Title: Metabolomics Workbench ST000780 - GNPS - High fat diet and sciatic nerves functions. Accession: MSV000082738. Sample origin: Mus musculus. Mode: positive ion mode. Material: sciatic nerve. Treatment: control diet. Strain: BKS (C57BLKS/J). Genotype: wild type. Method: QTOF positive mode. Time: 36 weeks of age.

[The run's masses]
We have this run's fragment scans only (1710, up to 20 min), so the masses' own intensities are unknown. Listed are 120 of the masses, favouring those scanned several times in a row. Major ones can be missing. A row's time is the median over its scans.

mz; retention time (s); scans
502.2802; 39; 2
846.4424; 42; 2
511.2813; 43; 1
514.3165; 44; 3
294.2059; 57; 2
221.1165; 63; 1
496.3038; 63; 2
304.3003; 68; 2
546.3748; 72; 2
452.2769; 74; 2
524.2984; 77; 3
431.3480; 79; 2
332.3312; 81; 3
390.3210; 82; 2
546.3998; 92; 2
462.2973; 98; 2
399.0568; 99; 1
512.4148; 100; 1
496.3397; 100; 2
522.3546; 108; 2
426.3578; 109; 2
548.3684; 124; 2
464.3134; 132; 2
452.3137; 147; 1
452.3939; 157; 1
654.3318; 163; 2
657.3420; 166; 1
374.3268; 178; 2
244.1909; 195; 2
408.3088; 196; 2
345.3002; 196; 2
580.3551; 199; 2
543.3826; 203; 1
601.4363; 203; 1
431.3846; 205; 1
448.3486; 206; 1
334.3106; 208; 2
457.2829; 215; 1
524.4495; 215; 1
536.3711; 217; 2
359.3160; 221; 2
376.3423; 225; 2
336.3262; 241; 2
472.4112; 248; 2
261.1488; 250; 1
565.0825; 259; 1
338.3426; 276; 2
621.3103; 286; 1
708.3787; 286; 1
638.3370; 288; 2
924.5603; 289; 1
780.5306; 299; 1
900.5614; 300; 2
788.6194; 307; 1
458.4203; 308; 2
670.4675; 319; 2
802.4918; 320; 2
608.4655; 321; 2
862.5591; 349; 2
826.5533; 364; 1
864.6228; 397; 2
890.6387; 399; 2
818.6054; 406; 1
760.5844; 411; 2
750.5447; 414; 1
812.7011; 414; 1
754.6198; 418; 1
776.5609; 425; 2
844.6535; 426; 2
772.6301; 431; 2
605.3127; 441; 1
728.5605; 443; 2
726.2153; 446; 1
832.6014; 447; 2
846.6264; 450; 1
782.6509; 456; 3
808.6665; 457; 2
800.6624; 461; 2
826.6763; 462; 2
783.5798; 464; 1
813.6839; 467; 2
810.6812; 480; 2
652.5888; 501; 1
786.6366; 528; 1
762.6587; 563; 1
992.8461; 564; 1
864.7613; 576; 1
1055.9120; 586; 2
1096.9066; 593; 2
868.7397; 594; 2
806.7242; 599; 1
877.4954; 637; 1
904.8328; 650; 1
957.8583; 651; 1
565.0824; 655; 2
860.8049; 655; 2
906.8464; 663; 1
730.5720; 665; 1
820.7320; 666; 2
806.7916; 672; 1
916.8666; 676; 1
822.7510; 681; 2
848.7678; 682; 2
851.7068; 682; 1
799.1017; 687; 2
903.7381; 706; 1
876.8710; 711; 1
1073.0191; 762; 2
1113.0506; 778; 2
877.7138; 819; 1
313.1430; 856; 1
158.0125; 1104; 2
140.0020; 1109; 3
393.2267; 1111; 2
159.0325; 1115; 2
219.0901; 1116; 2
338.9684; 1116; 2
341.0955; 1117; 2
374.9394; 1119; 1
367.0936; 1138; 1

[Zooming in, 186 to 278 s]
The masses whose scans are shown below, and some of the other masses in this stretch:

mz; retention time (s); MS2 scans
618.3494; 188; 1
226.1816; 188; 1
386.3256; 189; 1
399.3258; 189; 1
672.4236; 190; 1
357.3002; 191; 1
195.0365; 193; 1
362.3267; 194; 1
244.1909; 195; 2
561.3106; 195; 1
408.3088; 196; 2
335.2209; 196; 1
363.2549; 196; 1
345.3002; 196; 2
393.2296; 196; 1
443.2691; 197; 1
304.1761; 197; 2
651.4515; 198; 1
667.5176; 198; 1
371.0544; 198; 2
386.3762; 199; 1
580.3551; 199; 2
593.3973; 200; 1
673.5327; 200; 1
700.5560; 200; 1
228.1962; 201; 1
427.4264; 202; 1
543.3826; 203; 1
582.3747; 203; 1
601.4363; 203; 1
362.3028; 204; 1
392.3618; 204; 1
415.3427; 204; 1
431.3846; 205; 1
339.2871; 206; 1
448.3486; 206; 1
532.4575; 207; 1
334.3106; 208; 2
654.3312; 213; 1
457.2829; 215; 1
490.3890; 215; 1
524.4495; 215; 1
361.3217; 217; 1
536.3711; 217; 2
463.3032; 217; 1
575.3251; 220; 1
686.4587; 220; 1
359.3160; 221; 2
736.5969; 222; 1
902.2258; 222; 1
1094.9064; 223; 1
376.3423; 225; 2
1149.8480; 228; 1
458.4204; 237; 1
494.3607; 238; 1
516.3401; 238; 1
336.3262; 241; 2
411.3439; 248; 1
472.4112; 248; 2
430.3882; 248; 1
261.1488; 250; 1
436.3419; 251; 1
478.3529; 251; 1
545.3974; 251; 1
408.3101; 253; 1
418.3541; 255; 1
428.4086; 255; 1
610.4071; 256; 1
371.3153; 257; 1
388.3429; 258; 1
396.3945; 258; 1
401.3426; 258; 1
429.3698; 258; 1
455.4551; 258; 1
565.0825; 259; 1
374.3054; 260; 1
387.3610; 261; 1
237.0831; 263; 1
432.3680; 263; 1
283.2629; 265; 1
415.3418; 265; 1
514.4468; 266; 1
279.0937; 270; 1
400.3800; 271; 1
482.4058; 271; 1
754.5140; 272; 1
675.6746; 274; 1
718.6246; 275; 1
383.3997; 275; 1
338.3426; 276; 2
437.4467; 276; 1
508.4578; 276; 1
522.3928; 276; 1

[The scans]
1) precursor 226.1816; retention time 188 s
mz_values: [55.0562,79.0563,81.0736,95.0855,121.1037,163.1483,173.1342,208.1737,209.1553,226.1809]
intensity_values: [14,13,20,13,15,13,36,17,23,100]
Ion formula C13H24NO2+; adduct and structure open. This scan alone may not settle the call.

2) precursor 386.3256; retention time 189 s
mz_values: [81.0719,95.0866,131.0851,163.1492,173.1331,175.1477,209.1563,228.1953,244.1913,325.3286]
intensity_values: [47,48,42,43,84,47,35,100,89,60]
Ion formula probably C22H44NO4+. This scan alone may not settle the call.
Peak assignments:
- 244.1913 C13H26NO3+
- 228.1953 C13H26NO2+
- 175.1477 C13H19+
- 173.1331 C13H17+
- 163.1492 C12H19+
- 131.0851 C10H11+
- 95.0866 C7H11+

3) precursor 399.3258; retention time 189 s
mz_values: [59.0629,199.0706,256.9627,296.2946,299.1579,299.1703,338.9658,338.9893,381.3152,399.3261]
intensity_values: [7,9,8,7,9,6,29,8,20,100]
Ion formula probably C27H43O2+.

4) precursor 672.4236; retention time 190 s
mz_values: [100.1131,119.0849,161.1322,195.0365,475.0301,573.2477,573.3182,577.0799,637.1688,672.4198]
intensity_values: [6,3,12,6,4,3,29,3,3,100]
By mass alone: 161.1322 C12H17+, 100.1131 C6H14N+. Ranked ion formulas (unconfirmed): C35H63NO9P+, score 0.09. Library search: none.

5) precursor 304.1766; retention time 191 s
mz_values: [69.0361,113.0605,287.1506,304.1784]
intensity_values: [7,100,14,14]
[M+NH4]+ of C14H22O6; a weak lead is C=C(C)C(=O)OCCOCCOCCOC(=O)C(=C)C or something close to it. Likely class: Carboxylic acids and derivatives.
Ranked candidates for C14H22O6 [M+NH4]+:
- C=C(C)C(=O)OCCOCCOCCOC(=O)C(=C)C: 0.47
- other: 0.53
Peak assignments:
- 304.1784 precursor
- 287.1506 C14H23O6+ (loss of NH3)
- 113.0605 C6H9O2+

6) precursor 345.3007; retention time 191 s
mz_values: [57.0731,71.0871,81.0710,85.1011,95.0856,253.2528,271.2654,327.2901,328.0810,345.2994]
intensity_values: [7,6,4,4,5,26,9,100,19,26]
A weak lead: MG 17:0, C20H40O4, [M+H]+.
Peak assignments:
- 345.2994 precursor
- 327.2901 C20H39O3+ (loss of H2O)
- 271.2654 C17H35O2+ (loss of C3H6O2)
- 253.2528 C17H33O+ (loss of C3H8O3)
- 95.0856 C7H11+

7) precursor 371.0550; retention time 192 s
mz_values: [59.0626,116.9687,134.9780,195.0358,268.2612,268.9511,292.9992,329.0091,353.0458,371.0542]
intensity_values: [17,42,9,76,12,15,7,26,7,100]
Reads as metal adduct ion.

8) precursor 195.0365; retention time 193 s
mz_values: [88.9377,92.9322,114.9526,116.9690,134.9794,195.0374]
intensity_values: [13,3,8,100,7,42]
Reads as inorganic or metal-containing ion.

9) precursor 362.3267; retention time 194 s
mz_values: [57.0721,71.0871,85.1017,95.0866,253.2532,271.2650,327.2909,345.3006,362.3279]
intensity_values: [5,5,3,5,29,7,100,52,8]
Comes out with scan 6, and together they fit one molecule, C20H40O4, as [M+H]+ there and [M+NH4]+ here. Probably MG 17:0, C20H40O4, as [M+NH4]+.
Peak assignments:
- 362.3279 precursor
- 345.3006 C20H41O4+ (loss of NH3)
- 327.2909 C20H39O3+ (loss of H2O + NH3)
- 271.2650 C17H35O2+ (loss of C3H9NO2)
- 253.2532 C17H33O+
- 95.0866 C7H11+

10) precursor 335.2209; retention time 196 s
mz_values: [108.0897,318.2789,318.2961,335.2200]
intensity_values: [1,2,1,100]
Ion formula probably C20H31O4+.

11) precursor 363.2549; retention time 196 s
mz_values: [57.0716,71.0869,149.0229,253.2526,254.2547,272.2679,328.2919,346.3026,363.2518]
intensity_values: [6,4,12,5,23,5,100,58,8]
Ion formula probably C22H35O4+. Some main peaks are unassigned, so the spectrum may be mixed.

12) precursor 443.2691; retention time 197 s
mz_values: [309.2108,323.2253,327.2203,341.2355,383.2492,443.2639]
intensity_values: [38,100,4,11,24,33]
Neutral losses: C2H4O2 to 383.2492. Ranked ion formulas (unconfirmed): C29H35N2O2+, score 0.34; C20H45O6P2+, score 0.08. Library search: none.

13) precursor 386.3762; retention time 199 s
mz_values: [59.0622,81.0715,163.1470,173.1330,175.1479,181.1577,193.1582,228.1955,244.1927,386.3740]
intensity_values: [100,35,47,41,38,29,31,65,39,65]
By mass alone: 173.1330 C13H17+. Formula: undetermined. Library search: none.

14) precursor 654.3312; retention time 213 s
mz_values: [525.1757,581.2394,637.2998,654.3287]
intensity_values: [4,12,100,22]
Ion formula probably C33H54NO8P2+. The call may need more than this one scan.

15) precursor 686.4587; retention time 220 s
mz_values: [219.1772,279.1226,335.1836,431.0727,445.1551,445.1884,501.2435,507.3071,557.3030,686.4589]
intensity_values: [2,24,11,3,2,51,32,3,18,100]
C40H64NO8+; most likely C40H60O8 as [M+NH4]+. No structure assigned.
Ranked candidates for C40H60O8 [M+NH4]+:
- CC(C)(C)c1cc(CCC(=O)OCC2(COC(=O)CCc3cc(C(C)(C)C)c(O)c(C(C)(C)C)c3)COCOC2)cc(C(C)(C)C)c1O (in silico): 0.17
- other: 0.83
Peak assignments:
- 686.4589 precursor
- 445.1884 C24H29O8+
- 335.1836 C19H27O5+
- 279.1226 C15H19O5+

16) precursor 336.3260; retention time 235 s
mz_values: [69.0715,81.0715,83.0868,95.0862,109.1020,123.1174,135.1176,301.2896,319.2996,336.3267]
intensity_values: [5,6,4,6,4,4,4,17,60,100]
Ion formula C22H42NO+; adduct and structure open.
Peak assignments:
- 336.3267 precursor
- 319.2996 C22H39O+ (loss of NH3)
- 301.2896 C22H37+ (loss of H2O + NH3)
- 135.1176 C10H15+
- 123.1174 C9H15+
- 109.1020 C8H13+
- 95.0862 C7H11+
- 83.0868 C6H11+

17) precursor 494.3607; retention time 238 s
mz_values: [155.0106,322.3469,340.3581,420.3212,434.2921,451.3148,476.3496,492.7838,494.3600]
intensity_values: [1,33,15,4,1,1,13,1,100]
Lipid LPE O-20:1 (C25H52NO6P, [M+H]+); chains and positions are not fixed.
Peak assignments:
- 494.3600 precursor
- 476.3496 C25H51NO5P+ (loss of H2O)
- 340.3581 C22H46NO+
- 322.3469 C22H44N+

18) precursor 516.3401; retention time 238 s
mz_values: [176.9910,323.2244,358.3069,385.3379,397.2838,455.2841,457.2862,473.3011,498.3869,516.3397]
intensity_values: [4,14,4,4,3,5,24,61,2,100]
Elutes with scan 17, and together they fit one molecule, C25H52NO6P, as [M+H]+ there and [M+Na]+ here. A weak lead: LPE O-20:1, C25H52NO6P, [M+Na]+.
Peak assignments:
- 516.3397 precursor
- 473.3011 C23H47NaO6P+ (loss of C2H5N)
- 397.2838 C21H43NaO3P+

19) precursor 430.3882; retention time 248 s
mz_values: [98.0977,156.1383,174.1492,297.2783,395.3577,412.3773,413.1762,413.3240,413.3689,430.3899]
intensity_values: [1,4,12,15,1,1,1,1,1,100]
C25H52NO4+; most likely C25H51NO4 as [M+H]+. No structure assigned. Likely class: Fatty Acyls.
Ranked candidates for C25H51NO4 [M+H]+:
- CCCCCCCCCCCCCCCC(=O)OC(C)CN(CC(C)O)CC(C)O (in silico): 0.17
- other: 0.83
Peak assignments:
- 430.3899 precursor
- 412.3773 C25H50NO3+ (loss of H2O)
- 297.2783 C19H37O2+
- 174.1492 C9H20NO2+
- 156.1383 C9H18NO+
- 98.0977 C6H12N+

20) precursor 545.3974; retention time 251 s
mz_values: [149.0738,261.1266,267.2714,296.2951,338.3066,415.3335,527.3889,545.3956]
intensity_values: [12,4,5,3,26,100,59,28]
C29H57N2O5S+; most likely C29H56N2O5S as [M+H]+. No structure assigned. Likely class: Fatty Acyls.
Ranked candidates for C29H56N2O5S [M+H]+:
- CCCCCCCCCCCCCCCCCC(=O)SCCNC(=O)CCNC(=O)C(O)C(C)(C)CO (in silico): 0.17
- other: 0.83
Peak assignments:
- 545.3956 precursor
- 527.3889 C29H55N2O4S+ (loss of H2O)
- 338.3066 C21H40NO2+
- 149.0738 C5H13N2OS+

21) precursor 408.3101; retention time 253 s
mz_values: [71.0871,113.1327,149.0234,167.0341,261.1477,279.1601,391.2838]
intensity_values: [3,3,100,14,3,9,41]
C24H42NO4+; most likely C24H38O4 as [M+NH4]+. No structure assigned. Likely class: Benzene and substituted derivatives.
Peak assignments:
- 391.2838 C24H39O4+ (loss of NH3)
- 279.1601 C16H23O4+
- 167.0341 C8H7O4+
- 149.0234 C8H5O3+

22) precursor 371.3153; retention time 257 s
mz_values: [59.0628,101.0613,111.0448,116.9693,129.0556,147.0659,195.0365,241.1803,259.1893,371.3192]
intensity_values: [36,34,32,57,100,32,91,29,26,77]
[M+H]+ of C22H42O4, probably Di(2-ethylhexyl) adipate, CCCCC(CC)COC(=O)CCCCC(=O)OCC(CC)CCCC.

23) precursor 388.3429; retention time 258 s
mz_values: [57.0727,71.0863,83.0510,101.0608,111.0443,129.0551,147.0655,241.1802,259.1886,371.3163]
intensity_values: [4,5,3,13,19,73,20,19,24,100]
Elutes with scan 22, and the two masses fit one molecule, C22H42O4, as [M+H]+ there and [M+NH4]+ here. [M+NH4]+ of C22H42O4, probably Di(2-ethylhexyl) adipate, CCCCC(CC)COC(=O)CCCCC(=O)OCC(CC)CCCC. Likely class: Fatty Acyls.
Ranked candidates for C22H42O4 [M+NH4]+:
- Di(2-ethylhexyl) adipate, CCCCC(CC)COC(=O)CCCCC(=O)OCC(CC)CCCC: 0.85
- Dioctyl adipate, CCCCCCCCOC(=O)CCCCC(=O)OCCCCCCCC: 0.07
- other: 0.08
Peak assignments:
- 371.3163 C22H43O4+ (loss of NH3)
- 147.0655 C6H11O4+
- 129.0551 C6H9O3+
- 111.0443 C6H7O2+
- 101.0608 C5H9O2+
- 71.0863 C5H11+

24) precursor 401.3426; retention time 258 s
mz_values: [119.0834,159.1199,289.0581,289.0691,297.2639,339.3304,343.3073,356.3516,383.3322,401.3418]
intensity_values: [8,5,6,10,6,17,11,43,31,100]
Ion formula probably C27H45O2+. The call may need more than this one scan.

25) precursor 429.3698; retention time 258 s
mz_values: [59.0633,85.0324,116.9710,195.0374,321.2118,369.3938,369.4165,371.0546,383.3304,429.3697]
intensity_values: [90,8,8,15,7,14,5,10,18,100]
Ion formula probably C24H49N2O4+. Another ion of the same compound would help confirm this.

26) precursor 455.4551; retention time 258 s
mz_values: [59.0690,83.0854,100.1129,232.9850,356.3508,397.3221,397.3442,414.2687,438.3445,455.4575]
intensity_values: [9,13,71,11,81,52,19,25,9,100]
By mass alone: 100.1129 C6H14N+, 83.0854 C6H11+. Formula: undetermined. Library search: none.

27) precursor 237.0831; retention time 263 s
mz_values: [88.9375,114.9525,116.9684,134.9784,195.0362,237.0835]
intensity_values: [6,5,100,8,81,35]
Reads as inorganic or metal-containing ion.

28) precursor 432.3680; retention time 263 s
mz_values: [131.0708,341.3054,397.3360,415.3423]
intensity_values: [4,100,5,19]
C24H50NO5+; most likely C24H46O5 as [M+NH4]+. No structure assigned.
Peak assignments:
- 415.3423 C24H47O5+ (loss of NH3)
- 341.3054 C21H41O3+ (loss of C3H9NO2)
- 131.0708 C6H11O3+

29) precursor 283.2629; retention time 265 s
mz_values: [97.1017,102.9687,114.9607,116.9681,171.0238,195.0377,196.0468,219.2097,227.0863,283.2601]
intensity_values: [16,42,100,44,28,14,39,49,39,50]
By mass alone: 97.1017 C7H13+. Formula: undetermined. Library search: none.

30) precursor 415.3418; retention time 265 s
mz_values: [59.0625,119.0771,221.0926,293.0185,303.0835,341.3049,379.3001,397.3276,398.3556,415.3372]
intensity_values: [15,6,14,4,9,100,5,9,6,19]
Elutes with scan 28, and the two masses fit one molecule, C24H46O5, as [M+NH4]+ there and [M+H]+ here. That would make the ion C24H47O5+.
Peak assignments:
- 341.3049 C21H41O3+ (loss of C3H6O2)

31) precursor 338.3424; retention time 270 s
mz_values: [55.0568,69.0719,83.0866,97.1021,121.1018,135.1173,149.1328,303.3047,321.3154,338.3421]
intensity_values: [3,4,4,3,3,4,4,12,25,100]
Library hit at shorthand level: FA 22:1 amide | C22H43NO | [M+H]+. Compound class: fatty acid amide.
Peak assignments:
- 338.3421 precursor
- 321.3154 C22H41O+ (loss of NH3)
- 303.3047 C22H39+ (loss of H2O + NH3)
- 149.1328 C11H17+
- 135.1173 C10H15+
- 121.1018 C9H13+
- 97.1021 C7H13+
- 83.0866 C6H11+

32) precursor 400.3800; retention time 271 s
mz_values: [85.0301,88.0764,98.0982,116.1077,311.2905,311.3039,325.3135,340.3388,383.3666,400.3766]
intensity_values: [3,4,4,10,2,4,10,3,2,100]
Ion formula probably C24H50NO3+.

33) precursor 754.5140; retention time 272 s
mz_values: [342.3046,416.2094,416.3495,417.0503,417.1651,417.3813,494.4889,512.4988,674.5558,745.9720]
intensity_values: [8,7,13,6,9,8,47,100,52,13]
Probably SHexCer 32:0;O2, C38H75NO11S, as [M+H]+.
Peak assignments:
- 674.5558 C38H76NO8+ (loss of SO3)

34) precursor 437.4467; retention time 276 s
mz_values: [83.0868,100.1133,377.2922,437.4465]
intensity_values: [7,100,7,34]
C28H57N2O+; most likely C28H56N2O as [M+H]+. No structure assigned.
Peak assignments:
- 437.4465 precursor
- 100.1133 C6H14N+
- 83.0868 C6H11+

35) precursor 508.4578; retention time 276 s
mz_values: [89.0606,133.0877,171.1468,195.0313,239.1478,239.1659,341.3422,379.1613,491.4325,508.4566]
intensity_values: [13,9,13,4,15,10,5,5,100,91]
Neutral losses: NH3 to 491.4325. Ranked ion formulas (unconfirmed): C32H59N3Na+, score 0.66. If right, neutral C32H59N3, [M+Na]+. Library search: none.

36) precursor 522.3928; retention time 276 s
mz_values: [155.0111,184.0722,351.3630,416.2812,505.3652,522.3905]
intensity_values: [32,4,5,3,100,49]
Ranked ion formulas (unconfirmed): C27H57NO6P+, score 0.50. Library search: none.

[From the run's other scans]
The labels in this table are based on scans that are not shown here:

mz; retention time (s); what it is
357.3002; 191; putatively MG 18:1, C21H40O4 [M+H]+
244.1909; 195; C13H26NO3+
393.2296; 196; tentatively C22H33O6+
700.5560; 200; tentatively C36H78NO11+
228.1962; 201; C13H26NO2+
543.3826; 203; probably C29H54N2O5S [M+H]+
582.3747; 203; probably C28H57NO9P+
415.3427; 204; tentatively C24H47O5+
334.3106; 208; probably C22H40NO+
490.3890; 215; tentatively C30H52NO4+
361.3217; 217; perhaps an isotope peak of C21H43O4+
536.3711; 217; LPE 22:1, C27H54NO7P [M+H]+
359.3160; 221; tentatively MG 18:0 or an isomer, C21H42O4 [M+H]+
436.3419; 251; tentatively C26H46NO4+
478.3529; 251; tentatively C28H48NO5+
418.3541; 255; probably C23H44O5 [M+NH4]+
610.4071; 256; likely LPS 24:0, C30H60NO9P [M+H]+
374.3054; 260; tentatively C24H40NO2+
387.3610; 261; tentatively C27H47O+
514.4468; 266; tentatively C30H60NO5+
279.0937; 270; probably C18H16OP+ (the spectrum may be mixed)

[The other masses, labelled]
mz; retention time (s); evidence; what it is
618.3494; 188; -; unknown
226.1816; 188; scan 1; probably C13H24NO2+
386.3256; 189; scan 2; tentatively C22H44NO4+
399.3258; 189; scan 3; tentatively C27H43O2+
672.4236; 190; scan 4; unknown
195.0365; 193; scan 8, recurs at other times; probably an inorganic or metal-containing ion (perhaps background, or a peak's tail)
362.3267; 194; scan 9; likely MG 17:0, C20H40O4 [M+NH4]+
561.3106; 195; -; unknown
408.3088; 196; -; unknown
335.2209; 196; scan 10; tentatively C20H31O4+
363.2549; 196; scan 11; tentatively C22H35O4+ (the spectrum may be mixed)
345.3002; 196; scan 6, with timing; probably [M+H]+ of the molecule that gives 362.3267 (likely MG 17:0)
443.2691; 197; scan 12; unknown
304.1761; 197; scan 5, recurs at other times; tentatively C=C(C)C(=O)OCCOCCOCCOC(=O)C(=C)C or an isomer, C14H22O6 [M+NH4]+, usually a lab contaminant (perhaps background, or a peak's tail)
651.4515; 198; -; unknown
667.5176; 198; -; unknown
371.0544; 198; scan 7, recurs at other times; probably a metal adduct ion (perhaps background, or a peak's tail)
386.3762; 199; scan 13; unknown
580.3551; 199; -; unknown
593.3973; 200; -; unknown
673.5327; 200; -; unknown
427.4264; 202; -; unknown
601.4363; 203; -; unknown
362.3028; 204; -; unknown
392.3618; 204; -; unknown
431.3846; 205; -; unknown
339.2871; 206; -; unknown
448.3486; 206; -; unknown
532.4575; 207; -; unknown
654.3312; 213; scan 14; tentatively C33H54NO8P2+
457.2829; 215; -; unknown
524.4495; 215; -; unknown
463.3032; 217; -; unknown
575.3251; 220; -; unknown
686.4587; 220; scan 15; probably C40H60O8 [M+NH4]+
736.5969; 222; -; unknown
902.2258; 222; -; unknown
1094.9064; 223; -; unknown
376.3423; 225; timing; probably [M+NH4]+ of the molecule that gives 359.3160 (tentatively MG 18:0 or an isomer)
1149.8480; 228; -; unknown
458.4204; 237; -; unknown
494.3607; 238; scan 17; LPE O-20:1, C25H52NO6P [M+H]+
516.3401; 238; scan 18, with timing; probably [M+Na]+ of the molecule that gives 494.3607 (LPE O-20:1)
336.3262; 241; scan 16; C22H42NO+
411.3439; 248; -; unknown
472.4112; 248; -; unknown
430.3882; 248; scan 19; probably C25H51NO4 [M+H]+
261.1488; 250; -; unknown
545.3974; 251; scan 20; probably C29H56N2O5S [M+H]+
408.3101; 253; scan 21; probably C24H38O4 [M+NH4]+
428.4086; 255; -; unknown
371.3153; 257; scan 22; likely Di(2-ethylhexyl) adipate, C22H42O4 [M+H]+, usually a lab contaminant
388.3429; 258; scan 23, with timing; probably [M+NH4]+ of the molecule that gives 371.3153 (likely Di(2-ethylhexyl) adipate), usually a lab contaminant
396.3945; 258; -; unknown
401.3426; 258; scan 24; tentatively C27H45O2+
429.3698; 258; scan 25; tentatively C24H49N2O4+
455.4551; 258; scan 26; unknown
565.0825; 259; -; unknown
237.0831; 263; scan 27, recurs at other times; probably an inorganic or metal-containing ion (perhaps background, or a peak's tail)
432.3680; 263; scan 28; probably C24H46O5 [M+NH4]+
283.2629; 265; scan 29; unknown
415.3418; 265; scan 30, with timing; probably [M+H]+ of the molecule that gives 432.3680 (C24H46O5)
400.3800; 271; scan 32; tentatively C24H50NO3+
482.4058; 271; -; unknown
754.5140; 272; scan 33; likely SHexCer 32:0;O2, C38H75NO11S [M+H]+
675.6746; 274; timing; probably [2M+H]+ of the molecule that gives 338.3426 (putatively FA 22:1 amide), usually a lab contaminant
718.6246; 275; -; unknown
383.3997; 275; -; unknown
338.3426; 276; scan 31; putatively FA 22:1 amide, C22H43NO [M+H]+, usually a lab contaminant
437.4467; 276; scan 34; probably C28H56N2O [M+H]+
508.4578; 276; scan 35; unknown
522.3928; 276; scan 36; unknown

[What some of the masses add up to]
- At 194 s, 2 masses probably come from one molecule, likely MG 17:0 (C20H40O4): 362.3267 [M+NH4]+ and 345.3002 [M+H]+.
- At 221 s, 2 masses probably come from one molecule, tentatively MG 18:0 or an isomer (C21H42O4): 359.3160 [M+H]+ and 376.3423 [M+NH4]+.
- At 238 s, 2 masses probably come from one molecule, LPE O-20:1 (C25H52NO6P): 494.3607 [M+H]+ and 516.3401 [M+Na]+.
- At 257 s, 2 masses probably come from one molecule, likely Di(2-ethylhexyl) adipate (C22H42O4), usually a lab contaminant: 371.3153 [M+H]+ and 388.3429 [M+NH4]+.
- At 263 s, 2 masses probably come from one molecule, C24H46O5: 432.3680 [M+NH4]+ and 415.3418 [M+H]+.
- At 276 s, 2 masses probably come from one molecule, putatively FA 22:1 amide (C22H43NO), usually a lab contaminant: 338.3426 [M+H]+ and 675.6746 [2M+H]+.